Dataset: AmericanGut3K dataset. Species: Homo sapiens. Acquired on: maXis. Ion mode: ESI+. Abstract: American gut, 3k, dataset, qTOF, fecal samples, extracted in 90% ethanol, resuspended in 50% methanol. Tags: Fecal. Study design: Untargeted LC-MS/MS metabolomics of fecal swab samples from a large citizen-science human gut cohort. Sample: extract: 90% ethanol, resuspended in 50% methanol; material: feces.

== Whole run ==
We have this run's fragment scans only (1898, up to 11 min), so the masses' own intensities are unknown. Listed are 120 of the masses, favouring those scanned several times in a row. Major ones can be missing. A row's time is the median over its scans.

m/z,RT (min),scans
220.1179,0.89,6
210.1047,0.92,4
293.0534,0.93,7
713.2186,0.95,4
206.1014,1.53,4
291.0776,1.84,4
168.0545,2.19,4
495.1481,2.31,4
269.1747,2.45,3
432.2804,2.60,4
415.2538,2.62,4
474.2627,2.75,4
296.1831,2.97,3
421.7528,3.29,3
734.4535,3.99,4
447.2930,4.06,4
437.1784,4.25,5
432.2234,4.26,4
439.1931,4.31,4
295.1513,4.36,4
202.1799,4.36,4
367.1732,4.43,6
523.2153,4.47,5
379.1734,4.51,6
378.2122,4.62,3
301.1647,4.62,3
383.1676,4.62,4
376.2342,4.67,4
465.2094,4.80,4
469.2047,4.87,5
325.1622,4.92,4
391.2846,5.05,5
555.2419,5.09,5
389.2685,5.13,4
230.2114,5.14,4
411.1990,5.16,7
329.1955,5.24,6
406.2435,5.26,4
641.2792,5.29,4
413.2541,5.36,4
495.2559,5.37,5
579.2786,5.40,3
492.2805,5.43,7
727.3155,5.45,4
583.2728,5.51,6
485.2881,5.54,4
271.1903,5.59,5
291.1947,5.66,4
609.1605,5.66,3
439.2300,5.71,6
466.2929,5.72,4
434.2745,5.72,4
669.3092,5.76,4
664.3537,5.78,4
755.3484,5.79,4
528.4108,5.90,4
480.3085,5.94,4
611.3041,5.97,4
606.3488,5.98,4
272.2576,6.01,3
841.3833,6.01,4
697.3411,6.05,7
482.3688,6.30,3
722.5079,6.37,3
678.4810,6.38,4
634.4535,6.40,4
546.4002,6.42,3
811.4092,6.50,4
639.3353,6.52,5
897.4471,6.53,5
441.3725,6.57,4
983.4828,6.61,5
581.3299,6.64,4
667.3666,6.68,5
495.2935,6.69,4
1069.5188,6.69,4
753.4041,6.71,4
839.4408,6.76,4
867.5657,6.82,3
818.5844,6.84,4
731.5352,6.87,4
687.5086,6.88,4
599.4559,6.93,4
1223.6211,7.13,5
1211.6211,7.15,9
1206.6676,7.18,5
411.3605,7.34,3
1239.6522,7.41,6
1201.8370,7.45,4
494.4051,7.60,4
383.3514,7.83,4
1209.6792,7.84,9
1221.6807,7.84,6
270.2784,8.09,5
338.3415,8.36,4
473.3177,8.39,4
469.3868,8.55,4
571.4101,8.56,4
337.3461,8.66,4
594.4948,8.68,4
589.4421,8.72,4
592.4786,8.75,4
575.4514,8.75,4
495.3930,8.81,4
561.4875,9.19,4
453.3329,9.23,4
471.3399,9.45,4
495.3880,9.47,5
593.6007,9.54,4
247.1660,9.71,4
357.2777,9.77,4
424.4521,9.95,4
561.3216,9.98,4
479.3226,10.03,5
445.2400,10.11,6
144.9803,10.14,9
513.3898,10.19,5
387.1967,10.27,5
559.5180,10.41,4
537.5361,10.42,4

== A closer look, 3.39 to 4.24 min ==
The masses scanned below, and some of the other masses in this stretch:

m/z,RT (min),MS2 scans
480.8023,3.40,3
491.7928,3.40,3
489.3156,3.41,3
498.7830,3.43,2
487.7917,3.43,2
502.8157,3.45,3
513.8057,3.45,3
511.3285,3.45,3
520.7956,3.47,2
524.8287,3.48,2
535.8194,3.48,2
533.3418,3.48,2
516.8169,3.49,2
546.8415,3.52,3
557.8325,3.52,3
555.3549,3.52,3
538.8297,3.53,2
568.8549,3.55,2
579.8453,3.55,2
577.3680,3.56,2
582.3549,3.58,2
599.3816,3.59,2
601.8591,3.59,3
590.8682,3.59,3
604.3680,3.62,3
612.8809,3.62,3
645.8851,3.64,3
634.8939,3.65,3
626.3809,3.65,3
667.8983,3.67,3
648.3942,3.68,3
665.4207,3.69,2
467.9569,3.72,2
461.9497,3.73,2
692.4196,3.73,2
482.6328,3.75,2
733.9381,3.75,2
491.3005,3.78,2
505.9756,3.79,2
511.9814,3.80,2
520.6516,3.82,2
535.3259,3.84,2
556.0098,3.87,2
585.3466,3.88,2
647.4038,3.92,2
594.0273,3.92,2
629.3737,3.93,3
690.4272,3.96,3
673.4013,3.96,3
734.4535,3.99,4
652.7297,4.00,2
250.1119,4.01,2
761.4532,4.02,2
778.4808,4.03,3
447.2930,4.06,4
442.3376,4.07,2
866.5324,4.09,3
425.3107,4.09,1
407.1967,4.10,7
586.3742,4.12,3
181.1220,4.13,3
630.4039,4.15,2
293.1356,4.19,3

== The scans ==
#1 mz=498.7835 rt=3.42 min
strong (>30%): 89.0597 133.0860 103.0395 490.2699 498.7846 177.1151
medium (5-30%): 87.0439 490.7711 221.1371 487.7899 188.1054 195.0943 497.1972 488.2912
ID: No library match. No formula scored well. By mass alone: 103.0395 C4H7O3+, 89.0597 C4H9O2+, 87.0439 C4H7O2+. Often a marker: 89.0597 (polyethylene glycol unit); isomers are possible.

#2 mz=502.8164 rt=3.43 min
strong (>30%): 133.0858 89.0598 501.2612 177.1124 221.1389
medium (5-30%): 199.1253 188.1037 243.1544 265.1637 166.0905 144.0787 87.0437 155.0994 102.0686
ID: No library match. No formula scored well. By mass alone: 89.0598 C4H9O2+, 87.0437 C4H7O2+. Often a marker: 89.0598 (polyethylene glycol unit); isomers are possible.

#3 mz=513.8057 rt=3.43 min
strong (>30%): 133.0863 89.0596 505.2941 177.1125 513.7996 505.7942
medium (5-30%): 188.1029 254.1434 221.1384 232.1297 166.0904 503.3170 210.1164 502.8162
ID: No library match. No formula scored well. By mass alone: 89.0596 C4H9O2+. Often a marker: 89.0596 (polyethylene glycol unit); isomers are possible.

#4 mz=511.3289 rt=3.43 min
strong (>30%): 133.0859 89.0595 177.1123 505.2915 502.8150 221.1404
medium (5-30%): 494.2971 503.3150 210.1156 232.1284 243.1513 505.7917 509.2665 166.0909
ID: Tentative composition C28H47O8+. A better scan would help confirm this.

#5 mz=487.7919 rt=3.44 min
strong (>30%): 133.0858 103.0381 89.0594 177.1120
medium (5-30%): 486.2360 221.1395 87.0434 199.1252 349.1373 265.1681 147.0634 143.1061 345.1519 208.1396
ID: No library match. No formula scored well. By mass alone: 103.0381 C4H7O3+, 89.0594 C4H9O2+, 87.0434 C4H7O2+. Often a marker: 89.0594 (polyethylene glycol unit); isomers are possible.

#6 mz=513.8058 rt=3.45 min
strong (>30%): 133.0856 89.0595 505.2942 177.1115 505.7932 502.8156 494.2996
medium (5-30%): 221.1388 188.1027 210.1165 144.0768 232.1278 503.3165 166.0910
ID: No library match. No formula scored well. By mass alone: 89.0595 C4H9O2+. Often a marker: 89.0595 (polyethylene glycol unit); isomers are possible.

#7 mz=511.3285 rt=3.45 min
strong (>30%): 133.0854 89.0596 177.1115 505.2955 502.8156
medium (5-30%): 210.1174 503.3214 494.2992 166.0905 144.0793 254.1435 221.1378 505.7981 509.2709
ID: Tentative composition C28H47O8+. A better scan would help confirm this.

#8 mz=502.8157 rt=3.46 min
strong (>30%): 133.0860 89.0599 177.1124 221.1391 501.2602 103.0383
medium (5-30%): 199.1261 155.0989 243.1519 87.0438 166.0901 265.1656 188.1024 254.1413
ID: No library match. No formula scored well. By mass alone: 103.0383 C4H7O3+, 89.0599 C4H9O2+, 87.0438 C4H7O2+. Often a marker: 89.0599 (polyethylene glycol unit); isomers are possible.

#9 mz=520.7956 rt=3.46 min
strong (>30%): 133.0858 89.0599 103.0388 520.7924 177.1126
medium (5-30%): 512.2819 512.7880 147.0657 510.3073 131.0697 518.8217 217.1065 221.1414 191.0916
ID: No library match. No formula scored well. By mass alone: 103.0388 C4H7O3+, 89.0599 C4H9O2+. Often a marker: 89.0599 (polyethylene glycol unit); isomers are possible.

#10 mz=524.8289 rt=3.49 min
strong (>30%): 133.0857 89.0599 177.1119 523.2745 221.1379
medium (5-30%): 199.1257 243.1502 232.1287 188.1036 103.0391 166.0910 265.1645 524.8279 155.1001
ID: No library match. No formula scored well. By mass alone: 103.0391 C4H7O3+, 89.0599 C4H9O2+. Often a marker: 89.0599 (polyethylene glycol unit); isomers are possible.

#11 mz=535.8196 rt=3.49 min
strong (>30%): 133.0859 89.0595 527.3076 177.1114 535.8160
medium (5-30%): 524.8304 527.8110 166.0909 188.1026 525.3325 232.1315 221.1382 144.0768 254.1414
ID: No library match. No formula scored well. By mass alone: 89.0595 C4H9O2+. Often a marker: 89.0595 (polyethylene glycol unit); isomers are possible.

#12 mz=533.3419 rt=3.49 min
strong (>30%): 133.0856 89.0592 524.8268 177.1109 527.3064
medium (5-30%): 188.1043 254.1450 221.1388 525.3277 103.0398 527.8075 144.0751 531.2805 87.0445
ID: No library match. No formula scored well. By mass alone: 89.0592 C4H9O2+, 87.0445 C4H7O2+. Often a marker: 89.0592 (polyethylene glycol unit); isomers are possible.

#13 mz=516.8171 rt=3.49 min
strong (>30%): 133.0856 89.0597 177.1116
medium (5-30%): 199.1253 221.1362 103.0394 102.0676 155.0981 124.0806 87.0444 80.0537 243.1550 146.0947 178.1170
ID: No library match. No formula scored well. By mass alone: 103.0394 C4H7O3+, 89.0597 C4H9O2+, 87.0444 C4H7O2+. Often a marker: 89.0597 (polyethylene glycol unit); isomers are possible.

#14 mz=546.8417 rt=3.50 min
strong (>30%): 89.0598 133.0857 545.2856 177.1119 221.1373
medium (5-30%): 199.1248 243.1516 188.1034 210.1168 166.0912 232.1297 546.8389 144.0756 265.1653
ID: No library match. No formula scored well. By mass alone: 144.0756 C5H10N3O2+, 89.0598 C4H9O2+. Often a marker: 89.0598 (polyethylene glycol unit); isomers are possible.

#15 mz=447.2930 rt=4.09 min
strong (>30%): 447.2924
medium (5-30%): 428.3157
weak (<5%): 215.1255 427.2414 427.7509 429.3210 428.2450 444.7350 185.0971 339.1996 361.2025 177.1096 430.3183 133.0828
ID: Tentative composition C21H44NaO8+. This ion alone may not settle the call.

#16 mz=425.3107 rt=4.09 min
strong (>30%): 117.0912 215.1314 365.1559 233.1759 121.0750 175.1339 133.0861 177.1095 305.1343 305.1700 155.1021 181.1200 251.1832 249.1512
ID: Tentatively PPG (7), CC(O)COC(C)COC(C)COC(C)COC(C)COC(C)COC(C)CO or a related isomer (C21H44O8, [M+H]+).

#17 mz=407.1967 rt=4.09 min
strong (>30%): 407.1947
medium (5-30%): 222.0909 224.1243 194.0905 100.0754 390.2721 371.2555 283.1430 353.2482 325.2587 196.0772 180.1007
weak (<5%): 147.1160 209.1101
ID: Tentatively Carvedilol, COc1ccccc1OCCNCC(O)COc1cccc2[nH]c3ccccc3c12 (C24H26N2O4, [M+H]+).

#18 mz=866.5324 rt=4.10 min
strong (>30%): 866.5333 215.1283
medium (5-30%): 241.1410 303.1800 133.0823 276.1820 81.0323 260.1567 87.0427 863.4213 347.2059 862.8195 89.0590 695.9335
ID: Ion C39H80NO19+, likely [M+NH4]+ of C39H76O19; structure open. A better scan would help confirm this.
Possible structures for C39H76O19 [M+NH4]+ (probability): O=C(O)CCCCCCCC(=O)OCCOCCOCCOCCOCCOCCOCCOCCOCCOCCOCCOCCOCCOCCOCCO (in silico), p=0.17; something else, p=0.83
Peak assignments: 81.0323 C5H5O+; 89.0590 C4H9O2+; 215.1283 C11H19O4+; 260.1567 C20H20+•; 303.1800 C15H27O6+; 347.2059 C17H31O7+; 866.5333 C39H80NO19+ precursor

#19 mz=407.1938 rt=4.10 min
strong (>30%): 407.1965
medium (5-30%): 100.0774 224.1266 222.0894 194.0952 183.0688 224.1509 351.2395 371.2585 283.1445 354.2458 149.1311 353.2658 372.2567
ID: The ion is C24H27N2O4+. A better scan would help confirm this.

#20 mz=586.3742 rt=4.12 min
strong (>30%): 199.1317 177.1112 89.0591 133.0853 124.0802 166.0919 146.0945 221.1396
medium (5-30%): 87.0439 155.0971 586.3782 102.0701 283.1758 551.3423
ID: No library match. No formula scored well. By mass alone: 89.0591 C4H9O2+, 87.0439 C4H7O2+. Often a marker: 89.0591 (polyethylene glycol unit); isomers are possible.

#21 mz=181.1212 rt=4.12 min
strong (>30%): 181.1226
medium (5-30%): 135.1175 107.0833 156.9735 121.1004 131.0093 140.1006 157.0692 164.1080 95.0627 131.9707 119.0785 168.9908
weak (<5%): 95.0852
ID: The ion is C11H17O2+. A better scan would help confirm this.

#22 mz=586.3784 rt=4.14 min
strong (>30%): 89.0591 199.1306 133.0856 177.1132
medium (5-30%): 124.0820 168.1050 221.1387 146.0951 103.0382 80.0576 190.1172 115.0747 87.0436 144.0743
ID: Tentative composition C27H56NO12+. A better scan would help confirm this.

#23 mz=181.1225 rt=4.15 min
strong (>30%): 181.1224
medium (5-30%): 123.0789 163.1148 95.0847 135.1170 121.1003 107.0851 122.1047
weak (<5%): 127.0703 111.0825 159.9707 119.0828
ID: The ion is C11H17O2+.

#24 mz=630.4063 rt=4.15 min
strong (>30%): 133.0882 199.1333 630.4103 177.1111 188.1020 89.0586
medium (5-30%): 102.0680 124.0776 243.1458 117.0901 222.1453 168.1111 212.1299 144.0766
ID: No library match. No formula scored well. By mass alone: 89.0586 C4H9O2+. Often a marker: 89.0586 (polyethylene glycol unit); isomers are possible.

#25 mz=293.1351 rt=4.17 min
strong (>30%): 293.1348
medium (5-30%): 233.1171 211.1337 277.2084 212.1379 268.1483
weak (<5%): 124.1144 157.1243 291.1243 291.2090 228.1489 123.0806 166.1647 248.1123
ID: Tentative composition C14H22NaO5+. A better scan would help confirm this.

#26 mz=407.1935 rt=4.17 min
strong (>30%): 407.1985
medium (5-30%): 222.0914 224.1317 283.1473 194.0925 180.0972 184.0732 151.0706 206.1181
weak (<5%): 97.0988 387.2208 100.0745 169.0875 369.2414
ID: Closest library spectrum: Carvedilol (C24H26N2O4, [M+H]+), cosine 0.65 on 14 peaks; too weak to name it. No formula scored well.

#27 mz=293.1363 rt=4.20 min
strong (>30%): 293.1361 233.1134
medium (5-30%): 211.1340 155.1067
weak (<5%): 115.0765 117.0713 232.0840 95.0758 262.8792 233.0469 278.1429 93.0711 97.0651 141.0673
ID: Tentative composition C14H22NaO5+.
Peak assignments: 97.0651 C6H9O+; 155.1067 C9H15O2+; 233.1134 C12H18NaO3+; 293.1361 C14H22NaO5+ precursor

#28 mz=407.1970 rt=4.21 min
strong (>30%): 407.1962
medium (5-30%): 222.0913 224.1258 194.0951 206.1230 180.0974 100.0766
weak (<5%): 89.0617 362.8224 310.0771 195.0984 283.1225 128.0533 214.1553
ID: Tentatively Carvedilol, COc1ccccc1OCCNCC(O)COc1cccc2[nH]c3ccccc3c12 (C24H26N2O4, [M+H]+).

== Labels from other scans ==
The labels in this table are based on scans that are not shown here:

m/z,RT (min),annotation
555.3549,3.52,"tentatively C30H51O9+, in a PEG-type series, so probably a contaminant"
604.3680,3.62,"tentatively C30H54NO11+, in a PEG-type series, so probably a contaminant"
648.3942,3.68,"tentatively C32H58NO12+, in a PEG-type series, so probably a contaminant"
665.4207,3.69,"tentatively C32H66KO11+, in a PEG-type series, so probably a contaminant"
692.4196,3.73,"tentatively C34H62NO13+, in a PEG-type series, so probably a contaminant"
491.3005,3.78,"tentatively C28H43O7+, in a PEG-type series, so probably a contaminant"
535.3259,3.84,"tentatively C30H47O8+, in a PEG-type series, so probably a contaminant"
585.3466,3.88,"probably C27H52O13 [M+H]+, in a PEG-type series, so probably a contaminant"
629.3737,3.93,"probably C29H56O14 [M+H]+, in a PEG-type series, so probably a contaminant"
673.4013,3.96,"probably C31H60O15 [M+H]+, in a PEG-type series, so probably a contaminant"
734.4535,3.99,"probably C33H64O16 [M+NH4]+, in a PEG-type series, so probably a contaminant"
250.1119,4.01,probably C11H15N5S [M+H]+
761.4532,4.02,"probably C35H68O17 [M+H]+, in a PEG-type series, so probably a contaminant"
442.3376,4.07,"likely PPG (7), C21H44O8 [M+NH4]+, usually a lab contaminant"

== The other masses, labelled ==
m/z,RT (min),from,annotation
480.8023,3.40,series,"probably a PEG-type polymer or detergent, one of a series with steps of C2H4O"
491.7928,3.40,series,"probably a PEG-type polymer or detergent, one of a series with steps of C2H4O"
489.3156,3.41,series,"probably a PEG-type polymer or detergent, one of a series with steps of C2H4O"
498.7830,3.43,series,"probably a PEG-type polymer or detergent, one of a series with steps of C2H4O"
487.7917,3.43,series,"probably a PEG-type polymer or detergent, one of a series with steps of C2H4O"
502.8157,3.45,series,"probably a PEG-type polymer or detergent, one of a series with steps of C2H4O"
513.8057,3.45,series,"probably a PEG-type polymer or detergent, one of a series with steps of C2H4O"
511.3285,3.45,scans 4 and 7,"tentatively C28H47O8+, in a PEG-type series, so probably a contaminant"
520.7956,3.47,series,"probably a PEG-type polymer or detergent, one of a series with steps of C2H4O"
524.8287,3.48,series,"probably a PEG-type polymer or detergent, one of a series with steps of C2H4O"
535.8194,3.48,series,"probably a PEG-type polymer or detergent, one of a series with steps of C2H4O"
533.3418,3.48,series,"probably a PEG-type polymer or detergent, one of a series with steps of C2H4O"
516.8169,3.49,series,"probably a PEG-type polymer or detergent, one of a series with steps of C2H4O"
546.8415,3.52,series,"probably a PEG-type polymer or detergent, one of a series with steps of C2H4O"
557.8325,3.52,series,"probably a PEG-type polymer or detergent, one of a series with steps of C2H4O"
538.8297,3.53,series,"probably a PEG-type polymer or detergent, one of a series with steps of C2H4O"
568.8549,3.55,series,"probably a PEG-type polymer or detergent, one of a series with steps of C2H4O"
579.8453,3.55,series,"probably a PEG-type polymer or detergent, one of a series with steps of C2H4O"
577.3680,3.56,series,"probably a PEG-type polymer or detergent, one of a series with steps of C2H4O"
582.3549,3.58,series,"probably a PEG-type polymer or detergent, one of a series with steps of C2H4O"
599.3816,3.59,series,"probably a PEG-type polymer or detergent, one of a series with steps of C2H4O"
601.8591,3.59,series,"probably a PEG-type polymer or detergent, one of a series with steps of C2H4O"
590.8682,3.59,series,"probably a PEG-type polymer or detergent, one of a series with steps of C2H4O"
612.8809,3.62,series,"probably a PEG-type polymer or detergent, one of a series with steps of C2H4O"
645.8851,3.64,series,"probably a PEG-type polymer or detergent, one of a series with steps of C2H4O"
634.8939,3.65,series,"probably a PEG-type polymer or detergent, one of a series with steps of C2H4O"
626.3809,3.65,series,"probably a PEG-type polymer or detergent, one of a series with steps of C2H4O"
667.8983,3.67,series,"probably a PEG-type polymer or detergent, one of a series with steps of C2H4O"
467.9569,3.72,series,"probably a PEG-type polymer or detergent, one of a series with steps of C2H4O"
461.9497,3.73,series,"probably a PEG-type polymer or detergent, one of a series with steps of C2H4O"
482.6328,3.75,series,"probably a PEG-type polymer or detergent, one of a series with steps of C2H4O"
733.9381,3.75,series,"probably a PEG-type polymer or detergent, one of a series with steps of C2H4O"
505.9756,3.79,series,"probably a PEG-type polymer or detergent, one of a series with steps of C2H4O"
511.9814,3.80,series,"probably a PEG-type polymer or detergent, one of a series with steps of C2H4O"
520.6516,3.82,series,"probably a PEG-type polymer or detergent, one of a series with steps of C2H4O"
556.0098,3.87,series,"probably a PEG-type polymer or detergent, one of a series with steps of C2H4O"
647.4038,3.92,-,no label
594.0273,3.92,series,"probably a PEG-type polymer or detergent, one of a series with steps of C2H4O"
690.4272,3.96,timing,"probably [M+NH4]+ of the molecule that gives 673.4013 (C31H60O15), in a PEG-type series, so probably a contaminant"
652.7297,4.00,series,"probably a PEG-type polymer or detergent, one of a series with steps of C2H4O"
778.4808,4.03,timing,"probably [M+NH4]+ of the molecule that gives 761.4532 (C35H68O17), in a PEG-type series, so probably a contaminant"
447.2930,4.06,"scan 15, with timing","probably [M+Na]+ of the molecule that gives 442.3376 (likely PPG (7)), usually a lab contaminant"
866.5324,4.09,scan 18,"probably C39H76O19 [M+NH4]+, in a PEG-type series, so probably a contaminant"
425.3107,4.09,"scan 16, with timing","probably [M+H]+ of the molecule that gives 442.3376 (likely PPG (7)), usually a lab contaminant"
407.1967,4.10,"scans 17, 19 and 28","tentatively Carvedilol, C24H26N2O4 [M+H]+"
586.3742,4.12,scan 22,tentatively C27H56NO12+
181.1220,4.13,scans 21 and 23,probably C11H17O2+
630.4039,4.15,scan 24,no label
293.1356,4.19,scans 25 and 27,tentatively C14H22NaO5+

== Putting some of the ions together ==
- At 3.96 min, 2 masses probably come from one molecule, C31H60O15, in a PEG-type series, so probably a contaminant: 673.4013 [M+H]+ and 690.4272 [M+NH4]+.
- At 4.02 min, 2 masses probably come from one molecule, C35H68O17, in a PEG-type series, so probably a contaminant: 761.4532 [M+H]+ and 778.4808 [M+NH4]+.
- At 4.07 min, 3 masses probably come from one molecule, likely PPG (7) (C21H44O8), usually a lab contaminant: 442.3376 [M+NH4]+, 425.3107 [M+H]+ and 447.2930 [M+Na]+.